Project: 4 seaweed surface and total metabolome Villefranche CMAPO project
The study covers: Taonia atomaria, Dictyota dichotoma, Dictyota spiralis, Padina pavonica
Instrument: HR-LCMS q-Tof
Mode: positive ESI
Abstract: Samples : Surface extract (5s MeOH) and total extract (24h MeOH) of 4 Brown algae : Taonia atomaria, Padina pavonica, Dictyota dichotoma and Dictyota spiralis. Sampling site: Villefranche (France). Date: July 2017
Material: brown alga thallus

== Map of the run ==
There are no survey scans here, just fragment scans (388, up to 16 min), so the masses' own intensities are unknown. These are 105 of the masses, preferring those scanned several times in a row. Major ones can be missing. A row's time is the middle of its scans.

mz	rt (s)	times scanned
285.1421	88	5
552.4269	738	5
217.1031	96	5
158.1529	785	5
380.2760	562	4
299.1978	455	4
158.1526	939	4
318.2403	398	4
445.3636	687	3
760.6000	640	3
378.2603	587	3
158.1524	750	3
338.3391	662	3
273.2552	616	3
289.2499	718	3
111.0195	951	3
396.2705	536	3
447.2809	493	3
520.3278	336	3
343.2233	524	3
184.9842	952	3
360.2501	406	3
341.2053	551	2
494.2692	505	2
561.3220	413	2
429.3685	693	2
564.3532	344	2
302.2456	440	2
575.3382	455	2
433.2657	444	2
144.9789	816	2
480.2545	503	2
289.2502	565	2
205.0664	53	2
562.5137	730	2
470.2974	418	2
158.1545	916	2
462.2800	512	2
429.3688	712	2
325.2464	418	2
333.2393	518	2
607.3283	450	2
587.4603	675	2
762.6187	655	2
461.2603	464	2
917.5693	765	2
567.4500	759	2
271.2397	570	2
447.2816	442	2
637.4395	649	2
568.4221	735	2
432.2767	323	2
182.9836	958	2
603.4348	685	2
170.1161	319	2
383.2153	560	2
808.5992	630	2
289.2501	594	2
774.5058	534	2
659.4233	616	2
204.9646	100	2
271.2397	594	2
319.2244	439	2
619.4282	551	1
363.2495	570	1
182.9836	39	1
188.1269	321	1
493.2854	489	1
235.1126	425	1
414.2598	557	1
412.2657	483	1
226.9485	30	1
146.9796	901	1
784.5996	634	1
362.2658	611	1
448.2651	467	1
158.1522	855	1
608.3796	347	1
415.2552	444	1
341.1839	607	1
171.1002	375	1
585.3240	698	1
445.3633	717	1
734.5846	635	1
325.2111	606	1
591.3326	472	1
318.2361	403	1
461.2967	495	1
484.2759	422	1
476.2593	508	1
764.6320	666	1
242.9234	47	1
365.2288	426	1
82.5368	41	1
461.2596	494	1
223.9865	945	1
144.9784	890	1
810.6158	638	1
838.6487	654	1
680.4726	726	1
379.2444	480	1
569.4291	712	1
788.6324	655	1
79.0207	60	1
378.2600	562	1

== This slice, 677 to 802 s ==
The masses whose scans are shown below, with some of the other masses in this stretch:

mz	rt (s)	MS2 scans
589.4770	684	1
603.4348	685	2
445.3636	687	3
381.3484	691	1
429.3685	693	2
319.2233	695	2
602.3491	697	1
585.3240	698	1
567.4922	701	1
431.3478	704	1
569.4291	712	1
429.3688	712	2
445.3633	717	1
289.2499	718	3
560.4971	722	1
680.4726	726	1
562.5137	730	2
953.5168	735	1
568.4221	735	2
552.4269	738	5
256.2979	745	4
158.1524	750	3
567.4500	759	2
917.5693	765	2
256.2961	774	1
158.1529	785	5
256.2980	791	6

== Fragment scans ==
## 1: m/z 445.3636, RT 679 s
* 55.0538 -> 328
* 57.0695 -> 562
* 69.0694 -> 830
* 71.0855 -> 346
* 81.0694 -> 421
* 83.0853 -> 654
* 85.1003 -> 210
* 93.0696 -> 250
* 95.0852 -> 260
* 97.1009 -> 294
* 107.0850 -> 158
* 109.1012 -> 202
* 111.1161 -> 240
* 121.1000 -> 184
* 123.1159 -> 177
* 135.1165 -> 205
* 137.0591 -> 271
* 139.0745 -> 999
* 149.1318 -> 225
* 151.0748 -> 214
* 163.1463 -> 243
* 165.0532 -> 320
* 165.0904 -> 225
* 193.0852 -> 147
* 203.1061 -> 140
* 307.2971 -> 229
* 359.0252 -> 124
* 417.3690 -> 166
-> The ion is C29H49O3+.
Assigned peaks: m/z 417.3690 C28H49O2+ (CO lost); m/z 307.2971 C21H39O+; m/z 203.1061 C13H15O2+; m/z 193.0852 C11H13O3+; m/z 165.0904 C10H13O2+; m/z 165.0532 C9H9O3+; m/z 163.1463 C12H19+; m/z 151.0748 C9H11O2+; m/z 149.1318 C11H17+; m/z 139.0745 C8H11O2+; m/z 137.0591 C8H9O2+; m/z 135.1165 C10H15+; m/z 123.1159 C9H15+; m/z 111.1161 C8H15+; m/z 109.1012 C8H13+; m/z 107.0850 C8H11+; m/z 97.1009 C7H13+; m/z 95.0852 C7H11+; m/z 93.0696 C7H9+; m/z 85.1003 C6H13+; m/z 83.0853 C6H11+; m/z 81.0694 C6H9+; m/z 71.0855 C5H11+; m/z 69.0694 C5H9+; m/z 57.0695 C4H9+; m/z 55.0538 C4H7+

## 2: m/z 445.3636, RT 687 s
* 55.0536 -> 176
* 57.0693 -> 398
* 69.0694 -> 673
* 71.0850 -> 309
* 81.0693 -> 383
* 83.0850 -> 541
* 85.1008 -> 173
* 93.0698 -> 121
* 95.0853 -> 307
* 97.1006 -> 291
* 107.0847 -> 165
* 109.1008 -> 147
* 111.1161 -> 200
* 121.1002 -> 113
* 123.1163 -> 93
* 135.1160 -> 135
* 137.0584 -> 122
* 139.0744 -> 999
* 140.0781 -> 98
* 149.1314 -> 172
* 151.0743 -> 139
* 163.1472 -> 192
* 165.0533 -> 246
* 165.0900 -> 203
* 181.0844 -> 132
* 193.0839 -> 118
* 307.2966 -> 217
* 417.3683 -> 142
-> The ion is C29H49O3+.
Assigned peaks: m/z 417.3683 C28H49O2+ (CO lost); m/z 307.2966 C21H39O+; m/z 193.0839 C11H13O3+; m/z 181.0844 C10H13O3+; m/z 165.0900 C10H13O2+; m/z 165.0533 C9H9O3+; m/z 163.1472 C12H19+; m/z 151.0743 C9H11O2+; m/z 149.1314 C11H17+; m/z 139.0744 C8H11O2+; m/z 137.0584 C8H9O2+; m/z 135.1160 C10H15+; m/z 123.1163 C9H15+; m/z 111.1161 C8H15+; m/z 109.1008 C8H13+; m/z 107.0847 C8H11+; m/z 97.1006 C7H13+; m/z 95.0853 C7H11+; m/z 93.0698 C7H9+; m/z 85.1008 C6H13+; m/z 83.0850 C6H11+; m/z 81.0693 C6H9+; m/z 71.0850 C5H11+; m/z 69.0694 C5H9+; m/z 57.0693 C4H9+; m/z 55.0536 C4H7+

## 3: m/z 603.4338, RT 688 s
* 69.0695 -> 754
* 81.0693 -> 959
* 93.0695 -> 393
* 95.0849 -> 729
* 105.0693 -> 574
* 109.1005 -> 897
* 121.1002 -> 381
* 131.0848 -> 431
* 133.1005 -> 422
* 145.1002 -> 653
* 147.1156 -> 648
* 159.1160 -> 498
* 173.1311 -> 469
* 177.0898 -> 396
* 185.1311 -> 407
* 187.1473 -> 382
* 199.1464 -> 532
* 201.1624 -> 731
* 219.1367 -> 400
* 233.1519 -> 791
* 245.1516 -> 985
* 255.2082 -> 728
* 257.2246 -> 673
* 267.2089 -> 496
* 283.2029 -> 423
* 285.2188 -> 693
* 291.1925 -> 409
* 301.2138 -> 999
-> Candidate ion formulas, none certain: C33H64O7P+ 0.46; C40H59O4+ 0.24. Fragments with one fitting formula: 173.1311 C13H17+, 159.1160 C12H15+, 147.1156 C11H15+, 131.0848 C10H11+, 109.1005 C8H13+, 105.0693 C8H9+, 95.0849 C7H11+, 93.0695 C7H9+, 81.0693 C6H9+, 69.0695 C5H9+.

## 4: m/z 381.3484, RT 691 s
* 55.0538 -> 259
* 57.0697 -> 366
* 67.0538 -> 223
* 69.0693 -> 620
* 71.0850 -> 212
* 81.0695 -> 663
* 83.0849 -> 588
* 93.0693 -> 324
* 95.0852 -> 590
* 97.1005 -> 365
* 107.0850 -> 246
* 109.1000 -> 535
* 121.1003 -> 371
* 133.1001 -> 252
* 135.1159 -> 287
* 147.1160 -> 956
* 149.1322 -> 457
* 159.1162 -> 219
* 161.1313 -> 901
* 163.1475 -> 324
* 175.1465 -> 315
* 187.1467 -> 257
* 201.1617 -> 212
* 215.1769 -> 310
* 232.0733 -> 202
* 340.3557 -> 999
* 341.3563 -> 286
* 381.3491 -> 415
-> Fragments with one fitting formula: 163.1475 C12H19+, 161.1313 C12H17+, 159.1162 C12H15+, 149.1322 C11H17+, 147.1160 C11H15+, 135.1159 C10H15+, 109.1000 C8H13+, 107.0850 C8H11+, 97.1005 C7H13+, 95.0852 C7H11+, 93.0693 C7H9+, 83.0849 C6H11+, 81.0695 C6H9+, 71.0850 C5H11+, 69.0693 C5H9+, 67.0538 C5H7+, 57.0697 C4H9+, 55.0538 C4H7+.

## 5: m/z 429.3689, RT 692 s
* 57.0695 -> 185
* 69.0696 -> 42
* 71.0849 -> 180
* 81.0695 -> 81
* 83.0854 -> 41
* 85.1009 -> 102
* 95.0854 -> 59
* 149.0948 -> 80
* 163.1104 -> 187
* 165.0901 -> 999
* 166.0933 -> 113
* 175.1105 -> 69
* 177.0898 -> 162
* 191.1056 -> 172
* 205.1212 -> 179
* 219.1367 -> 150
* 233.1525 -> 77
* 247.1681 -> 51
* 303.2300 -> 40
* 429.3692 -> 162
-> The ion is C29H49O2+.
Assigned peaks: m/z 429.3692 precursor; m/z 303.2300 C20H31O2+; m/z 247.1681 C16H23O2+; m/z 233.1525 C15H21O2+; m/z 219.1367 C14H19O2+; m/z 205.1212 C13H17O2+; m/z 191.1056 C12H15O2+; m/z 177.0898 C11H13O2+; m/z 175.1105 C12H15O+; m/z 165.0901 C10H13O2+; m/z 163.1104 C11H15O+; m/z 149.0948 C10H13O+; m/z 95.0854 C7H11+; m/z 85.1009 C6H13+; m/z 83.0854 C6H11+; m/z 81.0695 C6H9+; m/z 71.0849 C5H11+; m/z 69.0696 C5H9+; m/z 57.0695 C4H9+

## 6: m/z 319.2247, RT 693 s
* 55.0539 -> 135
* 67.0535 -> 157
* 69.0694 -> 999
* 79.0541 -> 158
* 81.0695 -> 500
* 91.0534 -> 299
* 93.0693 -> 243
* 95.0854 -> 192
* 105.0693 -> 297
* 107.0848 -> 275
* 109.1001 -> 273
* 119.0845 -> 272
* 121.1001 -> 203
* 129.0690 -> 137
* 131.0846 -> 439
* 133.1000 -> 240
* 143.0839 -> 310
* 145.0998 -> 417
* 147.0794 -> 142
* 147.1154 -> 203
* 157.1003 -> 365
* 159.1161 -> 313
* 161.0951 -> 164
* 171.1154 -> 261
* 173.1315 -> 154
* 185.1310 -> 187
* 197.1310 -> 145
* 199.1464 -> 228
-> Likely formula C20H30O3 ([M+H]+, ion C20H31O3+).
Assigned peaks: m/z 199.1464 C15H19+; m/z 185.1310 C14H17+; m/z 173.1315 C13H17+; m/z 171.1154 C13H15+; m/z 161.0951 C11H13O+; m/z 159.1161 C12H15+; m/z 157.1003 C12H13+; m/z 147.1154 C11H15+; m/z 147.0794 C10H11O+; m/z 143.0839 C11H11+; m/z 131.0846 C10H11+; m/z 129.0690 C10H9+; m/z 119.0845 C9H11+; m/z 109.1001 C8H13+; m/z 107.0848 C8H11+; m/z 105.0693 C8H9+; m/z 95.0854 C7H11+; m/z 93.0693 C7H9+; m/z 91.0534 C7H7+; m/z 81.0695 C6H9+; m/z 79.0541 C6H7+; m/z 69.0694 C5H9+; m/z 67.0535 C5H7+; m/z 55.0539 C4H7+

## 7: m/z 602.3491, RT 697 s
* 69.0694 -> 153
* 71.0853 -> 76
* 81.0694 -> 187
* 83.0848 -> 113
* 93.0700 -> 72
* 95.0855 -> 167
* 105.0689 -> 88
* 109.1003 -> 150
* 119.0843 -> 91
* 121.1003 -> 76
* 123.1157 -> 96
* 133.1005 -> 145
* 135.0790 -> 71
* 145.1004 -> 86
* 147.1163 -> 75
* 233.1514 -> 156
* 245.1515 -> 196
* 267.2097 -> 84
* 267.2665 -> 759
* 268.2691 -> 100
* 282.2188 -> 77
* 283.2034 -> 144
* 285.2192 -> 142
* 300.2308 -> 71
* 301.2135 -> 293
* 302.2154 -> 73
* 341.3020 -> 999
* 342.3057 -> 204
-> Candidate ion formulas, none certain: C30H52NO11+ 0.51. Under C30H52NO11+: assigned ions: 341.3020 C21H41O3+, 301.2135 C20H29O2+, 300.2308 C20H30NO+, 285.2192 C20H29O+, 283.2034 C20H27O+, 282.2188 C20H28N+, 267.2665 C18H35O+, 267.2097 C20H27+, 245.1515 C16H21O2+, 233.1514 C15H21O2+, 147.1163 C11H15+, 135.0790 C9H11O+, 123.1157 C9H15+, 119.0843 C9H11+, 109.1003 C8H13+, 105.0689 C8H9+, 95.0855 C7H11+, 93.0700 C7H9+, 83.0848 C6H11+, 81.0694 C6H9+, 71.0853 C5H11+, 69.0694 C5H9+.

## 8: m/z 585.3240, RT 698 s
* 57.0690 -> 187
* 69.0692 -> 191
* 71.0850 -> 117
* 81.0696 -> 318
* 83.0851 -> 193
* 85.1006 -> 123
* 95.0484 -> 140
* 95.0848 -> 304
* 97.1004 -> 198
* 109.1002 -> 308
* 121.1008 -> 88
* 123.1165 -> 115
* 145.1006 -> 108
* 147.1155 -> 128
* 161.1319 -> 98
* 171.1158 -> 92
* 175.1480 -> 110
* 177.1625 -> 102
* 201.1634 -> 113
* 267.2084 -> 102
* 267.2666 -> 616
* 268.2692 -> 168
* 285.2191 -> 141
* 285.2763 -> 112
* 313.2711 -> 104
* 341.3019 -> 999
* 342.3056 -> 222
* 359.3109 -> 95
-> Candidate ion formulas, none certain: C30H49O11+ 0.13. Fragments with one fitting formula: 171.1158 C13H15+, 161.1319 C12H17+, 147.1155 C11H15+, 123.1165 C9H15+, 109.1002 C8H13+, 97.1004 C7H13+, 95.0848 C7H11+, 95.0484 C6H7O+, 85.1006 C6H13+, 83.0851 C6H11+, 81.0696 C6H9+, 71.0850 C5H11+, 69.0692 C5H9+, 57.0690 C4H9+.

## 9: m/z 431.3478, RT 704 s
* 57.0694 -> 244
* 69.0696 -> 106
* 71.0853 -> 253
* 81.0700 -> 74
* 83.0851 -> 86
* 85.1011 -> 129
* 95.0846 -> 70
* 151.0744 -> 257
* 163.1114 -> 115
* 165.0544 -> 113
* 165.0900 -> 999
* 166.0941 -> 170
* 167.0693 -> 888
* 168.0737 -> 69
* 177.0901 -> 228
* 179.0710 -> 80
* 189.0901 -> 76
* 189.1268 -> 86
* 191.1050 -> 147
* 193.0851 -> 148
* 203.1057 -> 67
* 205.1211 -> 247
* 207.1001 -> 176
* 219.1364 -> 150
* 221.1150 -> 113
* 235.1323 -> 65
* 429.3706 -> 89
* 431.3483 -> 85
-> Ion formula probably C28H47O3+. A better scan would help confirm this.
Assigned peaks: m/z 431.3483 precursor; m/z 235.1323 C14H19O3+; m/z 221.1150 C13H17O3+; m/z 219.1364 C14H19O2+; m/z 207.1001 C12H15O3+; m/z 205.1211 C13H17O2+; m/z 203.1057 C13H15O2+; m/z 193.0851 C11H13O3+; m/z 191.1050 C12H15O2+; m/z 189.1268 C13H17O+; m/z 189.0901 C12H13O2+; m/z 177.0901 C11H13O2+; m/z 167.0693 C9H11O3+; m/z 165.0900 C10H13O2+; m/z 165.0544 C9H9O3+; m/z 163.1114 C11H15O+; m/z 151.0744 C9H11O2+; m/z 95.0846 C7H11+; m/z 85.1011 C6H13+; m/z 83.0851 C6H11+; m/z 81.0700 C6H9+; m/z 71.0853 C5H11+; m/z 69.0696 C5H9+; m/z 57.0694 C4H9+
Structure candidates for C28H46O3 [M+H]+, most likely first: CC(=CCC1=C(O)C(C)=C(C)C(=O)C1=O)CCCC(C)CCCC(C)CCCC(C)C, p=10%; CC1=C(C)C2=C(CCC(C)(CCCC(C)CCCC(C)CCCC(C)C)O2)C(=O)C1=O, p=3%; Cc1c(O)cc2c(c1C)OC(C)(CCCC(C)CCCC(C)CCCC(C)C)CC2=O, p=3%; none of these, p=84%

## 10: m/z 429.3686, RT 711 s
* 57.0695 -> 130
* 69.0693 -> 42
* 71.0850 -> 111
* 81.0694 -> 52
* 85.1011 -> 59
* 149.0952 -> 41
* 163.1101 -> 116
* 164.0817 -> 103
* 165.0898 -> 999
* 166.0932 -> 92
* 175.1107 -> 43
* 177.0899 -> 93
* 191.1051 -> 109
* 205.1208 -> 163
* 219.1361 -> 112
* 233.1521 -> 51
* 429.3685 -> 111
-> The ion is C29H49O2+.
Assigned peaks: m/z 429.3685 precursor; m/z 233.1521 C15H21O2+; m/z 219.1361 C14H19O2+; m/z 205.1208 C13H17O2+; m/z 191.1051 C12H15O2+; m/z 177.0899 C11H13O2+; m/z 175.1107 C12H15O+; m/z 165.0898 C10H13O2+; m/z 164.0817 C10H12O2+•; m/z 163.1101 C11H15O+; m/z 149.0952 C10H13O+; m/z 85.1011 C6H13+; m/z 81.0694 C6H9+; m/z 71.0850 C5H11+; m/z 69.0693 C5H9+; m/z 57.0695 C4H9+
Structure candidates, most likely first: Cc1c(C)c2c(c(C)c1O)C=CC(C)(CCCC(C)CCCC(C)CCCC(C)C)O2 as [M+H]+, p=12%; Tocopherylquinone, CC1=C(C)C(=O)C(CCC(C)(O)CCCC(C)CCCC(C)CCCC(C)C)=C(C)C1=O as [M+H-H2O]+, p=9%; Cc1c(C)c2c(c(C)c1O)CCC(C)(CCCC(C)CCCC(C)CCCC(C)(C)O)O2 as [M+H-H2O]+, p=4%; 13-hydroxy-alpha-tocopherol, Cc1c(C)c2c(c(C)c1O)CCC(C)(CCCC(C)CCCC(C)CCCC(C)CO)O2 as [M+H-H2O]+, p=3%; none of these, p=72%

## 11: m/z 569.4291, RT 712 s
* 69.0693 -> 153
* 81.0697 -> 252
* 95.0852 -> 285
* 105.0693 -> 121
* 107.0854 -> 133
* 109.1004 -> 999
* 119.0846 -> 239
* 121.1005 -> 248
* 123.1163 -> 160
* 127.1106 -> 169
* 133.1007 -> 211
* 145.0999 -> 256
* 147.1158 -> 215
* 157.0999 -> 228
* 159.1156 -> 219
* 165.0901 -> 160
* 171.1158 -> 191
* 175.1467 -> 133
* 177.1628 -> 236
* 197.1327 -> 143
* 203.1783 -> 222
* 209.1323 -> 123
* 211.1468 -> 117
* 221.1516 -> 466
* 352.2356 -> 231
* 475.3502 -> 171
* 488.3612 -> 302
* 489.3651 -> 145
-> Likely formula C40H56O2 ([M+H]+, ion C40H57O2+).
Assigned peaks: m/z 488.3612 C34H48O2+•; m/z 221.1516 C14H21O2+; m/z 211.1468 C16H19+; m/z 203.1783 C15H23+; m/z 177.1628 C13H21+; m/z 175.1467 C13H19+; m/z 171.1158 C13H15+; m/z 165.0901 C10H13O2+; m/z 159.1156 C12H15+; m/z 157.0999 C12H13+; m/z 147.1158 C11H15+; m/z 127.1106 C8H15O+; m/z 123.1163 C9H15+; m/z 119.0846 C9H11+; m/z 109.1004 C8H13+; m/z 107.0854 C8H11+; m/z 105.0693 C8H9+; m/z 95.0852 C7H11+; m/z 81.0697 C6H9+; m/z 69.0693 C5H9+

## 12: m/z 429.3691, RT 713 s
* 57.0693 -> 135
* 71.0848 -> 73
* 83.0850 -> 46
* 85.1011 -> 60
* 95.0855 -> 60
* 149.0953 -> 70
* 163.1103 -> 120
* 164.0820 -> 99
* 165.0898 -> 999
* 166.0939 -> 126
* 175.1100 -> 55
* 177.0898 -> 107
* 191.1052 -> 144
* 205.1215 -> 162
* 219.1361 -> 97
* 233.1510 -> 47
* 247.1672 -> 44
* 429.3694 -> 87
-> The ion is C29H49O2+. Likely class: Prenol lipids.
Assigned peaks: m/z 429.3694 precursor; m/z 247.1672 C16H23O2+; m/z 219.1361 C14H19O2+; m/z 205.1215 C13H17O2+; m/z 191.1052 C12H15O2+; m/z 177.0898 C11H13O2+; m/z 175.1100 C12H15O+; m/z 165.0898 C10H13O2+; m/z 163.1103 C11H15O+; m/z 149.0953 C10H13O+; m/z 95.0855 C7H11+; m/z 85.1011 C6H13+; m/z 83.0850 C6H11+; m/z 71.0848 C5H11+; m/z 57.0693 C4H9+

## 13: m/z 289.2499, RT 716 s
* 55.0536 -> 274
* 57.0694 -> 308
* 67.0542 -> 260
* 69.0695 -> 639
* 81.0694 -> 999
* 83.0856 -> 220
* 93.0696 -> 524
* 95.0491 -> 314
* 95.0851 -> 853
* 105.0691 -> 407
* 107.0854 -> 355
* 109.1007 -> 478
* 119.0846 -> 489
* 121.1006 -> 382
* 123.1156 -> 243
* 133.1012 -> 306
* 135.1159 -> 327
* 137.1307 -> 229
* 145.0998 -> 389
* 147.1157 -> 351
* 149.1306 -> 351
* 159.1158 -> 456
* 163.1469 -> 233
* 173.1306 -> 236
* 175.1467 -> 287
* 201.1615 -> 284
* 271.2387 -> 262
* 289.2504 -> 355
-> The ion is C20H33O+.
Assigned peaks: m/z 289.2504 precursor; m/z 201.1615 C15H21+ (C5H12O lost); m/z 175.1467 C13H19+; m/z 173.1306 C13H17+; m/z 163.1469 C12H19+; m/z 159.1158 C12H15+; m/z 149.1306 C11H17+; m/z 147.1157 C11H15+; m/z 137.1307 C10H17+; m/z 135.1159 C10H15+; m/z 123.1156 C9H15+; m/z 119.0846 C9H11+; m/z 109.1007 C8H13+; m/z 107.0854 C8H11+; m/z 105.0691 C8H9+; m/z 95.0851 C7H11+; m/z 95.0491 C6H7O+; m/z 93.0696 C7H9+; m/z 83.0856 C6H11+; m/z 81.0694 C6H9+; m/z 69.0695 C5H9+; m/z 67.0542 C5H7+; m/z 57.0694 C4H9+; m/z 55.0536 C4H7+

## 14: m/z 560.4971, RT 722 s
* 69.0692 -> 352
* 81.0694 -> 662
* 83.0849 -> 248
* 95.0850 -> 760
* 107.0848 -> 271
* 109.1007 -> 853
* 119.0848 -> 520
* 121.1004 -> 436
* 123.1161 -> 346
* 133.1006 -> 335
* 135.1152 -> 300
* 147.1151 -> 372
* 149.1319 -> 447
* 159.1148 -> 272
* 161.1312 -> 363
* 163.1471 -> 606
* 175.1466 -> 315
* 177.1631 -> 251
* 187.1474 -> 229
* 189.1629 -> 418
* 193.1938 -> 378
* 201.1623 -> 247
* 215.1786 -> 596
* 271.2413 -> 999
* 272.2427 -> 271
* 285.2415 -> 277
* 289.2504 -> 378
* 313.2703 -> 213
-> Candidate ion formulas, none certain: C36H66NO3+ 0.60. The first would be C36H65NO3 as [M+H]+. Under C36H66NO3+: fragment formulas: 289.2504 C20H33O+, 285.2415 C17H33O3+, 271.2413 C20H31+, 215.1786 C16H23+, 201.1623 C15H21+, 193.1938 C14H25+, 189.1629 C14H21+, 187.1474 C14H19+, 177.1631 C13H21+, 175.1466 C13H19+, 163.1471 C12H19+, 161.1312 C12H17+, 149.1319 C11H17+, 147.1151 C11H15+, 135.1152 C10H15+, 123.1161 C9H15+, 119.0848 C9H11+, 109.1007 C8H13+, 107.0848 C8H11+, 95.0850 C7H11+, 83.0849 C6H11+, 81.0694 C6H9+, 69.0692 C5H9+.

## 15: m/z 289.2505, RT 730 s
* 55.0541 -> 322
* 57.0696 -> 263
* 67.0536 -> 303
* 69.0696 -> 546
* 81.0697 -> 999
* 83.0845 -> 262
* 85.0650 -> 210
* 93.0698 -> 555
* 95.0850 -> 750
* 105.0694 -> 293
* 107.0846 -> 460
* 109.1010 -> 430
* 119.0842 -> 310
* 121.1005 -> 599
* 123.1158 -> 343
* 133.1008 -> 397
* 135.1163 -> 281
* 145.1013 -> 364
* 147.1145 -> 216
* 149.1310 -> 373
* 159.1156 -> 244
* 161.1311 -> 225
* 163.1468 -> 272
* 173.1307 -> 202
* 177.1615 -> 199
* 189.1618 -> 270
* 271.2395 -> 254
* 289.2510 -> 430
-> The ion is C20H33O+. Likely class: Prenol lipids.
Assigned peaks: m/z 289.2510 precursor; m/z 271.2395 C20H31+ (H2O lost); m/z 189.1618 C14H21+; m/z 173.1307 C13H17+; m/z 163.1468 C12H19+; m/z 161.1311 C12H17+; m/z 159.1156 C12H15+; m/z 149.1310 C11H17+; m/z 135.1163 C10H15+; m/z 123.1158 C9H15+; m/z 119.0842 C9H11+; m/z 109.1010 C8H13+; m/z 107.0846 C8H11+; m/z 105.0694 C8H9+; m/z 95.0850 C7H11+; m/z 93.0698 C7H9+; m/z 85.0650 C5H9O+; m/z 83.0845 C6H11+; m/z 81.0697 C6H9+; m/z 69.0696 C5H9+; m/z 67.0536 C5H7+; m/z 57.0696 C4H9+; m/z 55.0541 C4H7+

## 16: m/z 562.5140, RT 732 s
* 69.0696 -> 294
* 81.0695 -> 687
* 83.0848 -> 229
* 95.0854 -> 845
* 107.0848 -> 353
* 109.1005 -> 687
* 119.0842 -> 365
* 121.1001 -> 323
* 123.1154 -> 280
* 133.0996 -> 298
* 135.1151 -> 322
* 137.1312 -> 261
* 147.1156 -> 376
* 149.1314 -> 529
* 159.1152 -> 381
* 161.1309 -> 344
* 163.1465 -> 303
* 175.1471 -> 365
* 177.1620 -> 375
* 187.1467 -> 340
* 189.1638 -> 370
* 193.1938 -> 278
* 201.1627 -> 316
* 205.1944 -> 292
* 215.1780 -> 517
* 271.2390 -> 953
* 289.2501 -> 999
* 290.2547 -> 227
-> Likely formula C36H64O3 ([M+NH4]+, ion C36H68NO3+).
Assigned peaks: m/z 289.2501 C20H33O+; m/z 215.1780 C16H23+; m/z 205.1944 C15H25+; m/z 201.1627 C15H21+; m/z 193.1938 C14H25+; m/z 187.1467 C14H19+; m/z 177.1620 C13H21+; m/z 175.1471 C13H19+; m/z 163.1465 C12H19+; m/z 161.1309 C12H17+; m/z 159.1152 C12H15+; m/z 149.1314 C11H17+; m/z 147.1156 C11H15+; m/z 137.1312 C10H17+; m/z 135.1151 C10H15+; m/z 123.1154 C9H15+; m/z 119.0842 C9H11+; m/z 109.1005 C8H13+; m/z 107.0848 C8H11+; m/z 95.0854 C7H11+; m/z 83.0848 C6H11+; m/z 81.0695 C6H9+; m/z 69.0696 C5H9+

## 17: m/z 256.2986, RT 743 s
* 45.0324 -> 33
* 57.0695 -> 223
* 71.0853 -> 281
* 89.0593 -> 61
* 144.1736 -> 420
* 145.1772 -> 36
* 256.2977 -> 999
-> The ion is C17H38N+. Likely class: Organonitrogen compounds.
Assigned peaks: m/z 256.2977 precursor; m/z 144.1736 C9H22N+; m/z 71.0853 C5H11+; m/z 57.0695 C4H9+

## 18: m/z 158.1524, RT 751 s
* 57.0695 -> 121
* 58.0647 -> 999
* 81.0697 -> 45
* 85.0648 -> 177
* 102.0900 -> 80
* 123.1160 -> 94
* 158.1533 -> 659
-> Tentatively 2,2,6,6-Tetramethyl-4-piperidinol, CC1(C)CC(O)CC(C)(C)N1 or a related isomer (C9H19NO, [M+H]+).
Assigned peaks: m/z 158.1533 precursor; m/z 123.1160 C9H15+ (H2O + NH3 lost); m/z 102.0900 C5H12NO+ (C4H8 lost); m/z 85.0648 C5H9O+ (C4H11N lost); m/z 81.0697 C6H9+; m/z 58.0647 C3H8N+; m/z 57.0695 C4H9+
Structure candidates for C9H19NO [M+H]+, most likely first: 2,2,6,6-Tetramethyl-4-piperidinol, CC1(C)CC(O)CC(C)(C)N1, p=45%; none of these, p=55%

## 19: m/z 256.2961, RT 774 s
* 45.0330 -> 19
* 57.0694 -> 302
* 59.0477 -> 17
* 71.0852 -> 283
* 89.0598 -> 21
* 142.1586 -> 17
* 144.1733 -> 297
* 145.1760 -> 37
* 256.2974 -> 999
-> The ion is C17H38N+.
Assigned peaks: m/z 256.2974 precursor; m/z 144.1733 C9H22N+; m/z 142.1586 C9H20N+; m/z 71.0852 C5H11+; m/z 57.0694 C4H9+

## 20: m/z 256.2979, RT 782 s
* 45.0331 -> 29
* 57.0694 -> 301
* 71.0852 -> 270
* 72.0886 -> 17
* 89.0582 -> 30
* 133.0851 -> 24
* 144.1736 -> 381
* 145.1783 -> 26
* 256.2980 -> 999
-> The ion is C17H38N+.
Assigned peaks: m/z 256.2980 precursor; m/z 144.1736 C9H22N+; m/z 71.0852 C5H11+; m/z 57.0694 C4H9+

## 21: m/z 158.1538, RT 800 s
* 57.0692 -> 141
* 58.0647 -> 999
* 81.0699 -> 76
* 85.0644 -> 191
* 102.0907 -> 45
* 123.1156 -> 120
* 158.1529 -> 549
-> Fragments with one fitting formula: 85.0644 C5H9O+, 58.0647 C3H8N+, 57.0692 C4H9+.

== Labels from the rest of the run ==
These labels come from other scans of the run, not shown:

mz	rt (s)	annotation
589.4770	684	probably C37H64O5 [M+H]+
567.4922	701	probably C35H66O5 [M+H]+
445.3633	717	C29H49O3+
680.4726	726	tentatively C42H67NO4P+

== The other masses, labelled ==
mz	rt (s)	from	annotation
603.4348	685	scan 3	unlabelled
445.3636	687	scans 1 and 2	C29H49O3+
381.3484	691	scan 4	unlabelled
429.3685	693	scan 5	C29H49O2+
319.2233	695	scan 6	probably C20H30O3 [M+H]+
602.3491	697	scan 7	unlabelled
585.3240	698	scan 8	unlabelled
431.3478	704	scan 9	tentatively C28H47O3+
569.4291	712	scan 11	probably C40H56O2 [M+H]+
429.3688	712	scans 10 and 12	C29H49O2+
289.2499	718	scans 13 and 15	C20H33O+
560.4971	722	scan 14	unlabelled
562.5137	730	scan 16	probably C36H64O3 [M+NH4]+
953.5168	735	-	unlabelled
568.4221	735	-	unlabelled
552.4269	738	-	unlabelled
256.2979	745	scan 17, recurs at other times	C17H38N+ (perhaps background, or a peak's tail)
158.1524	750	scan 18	tentatively 2,2,6,6-Tetramethyl-4-piperidinol or an isomer, C9H19NO [M+H]+, usually a lab contaminant
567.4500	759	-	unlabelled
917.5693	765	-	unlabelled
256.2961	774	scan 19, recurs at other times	C17H38N+ (perhaps background, or a peak's tail)
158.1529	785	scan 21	unlabelled
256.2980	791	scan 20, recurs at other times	C17H38N+ (perhaps background, or a peak's tail)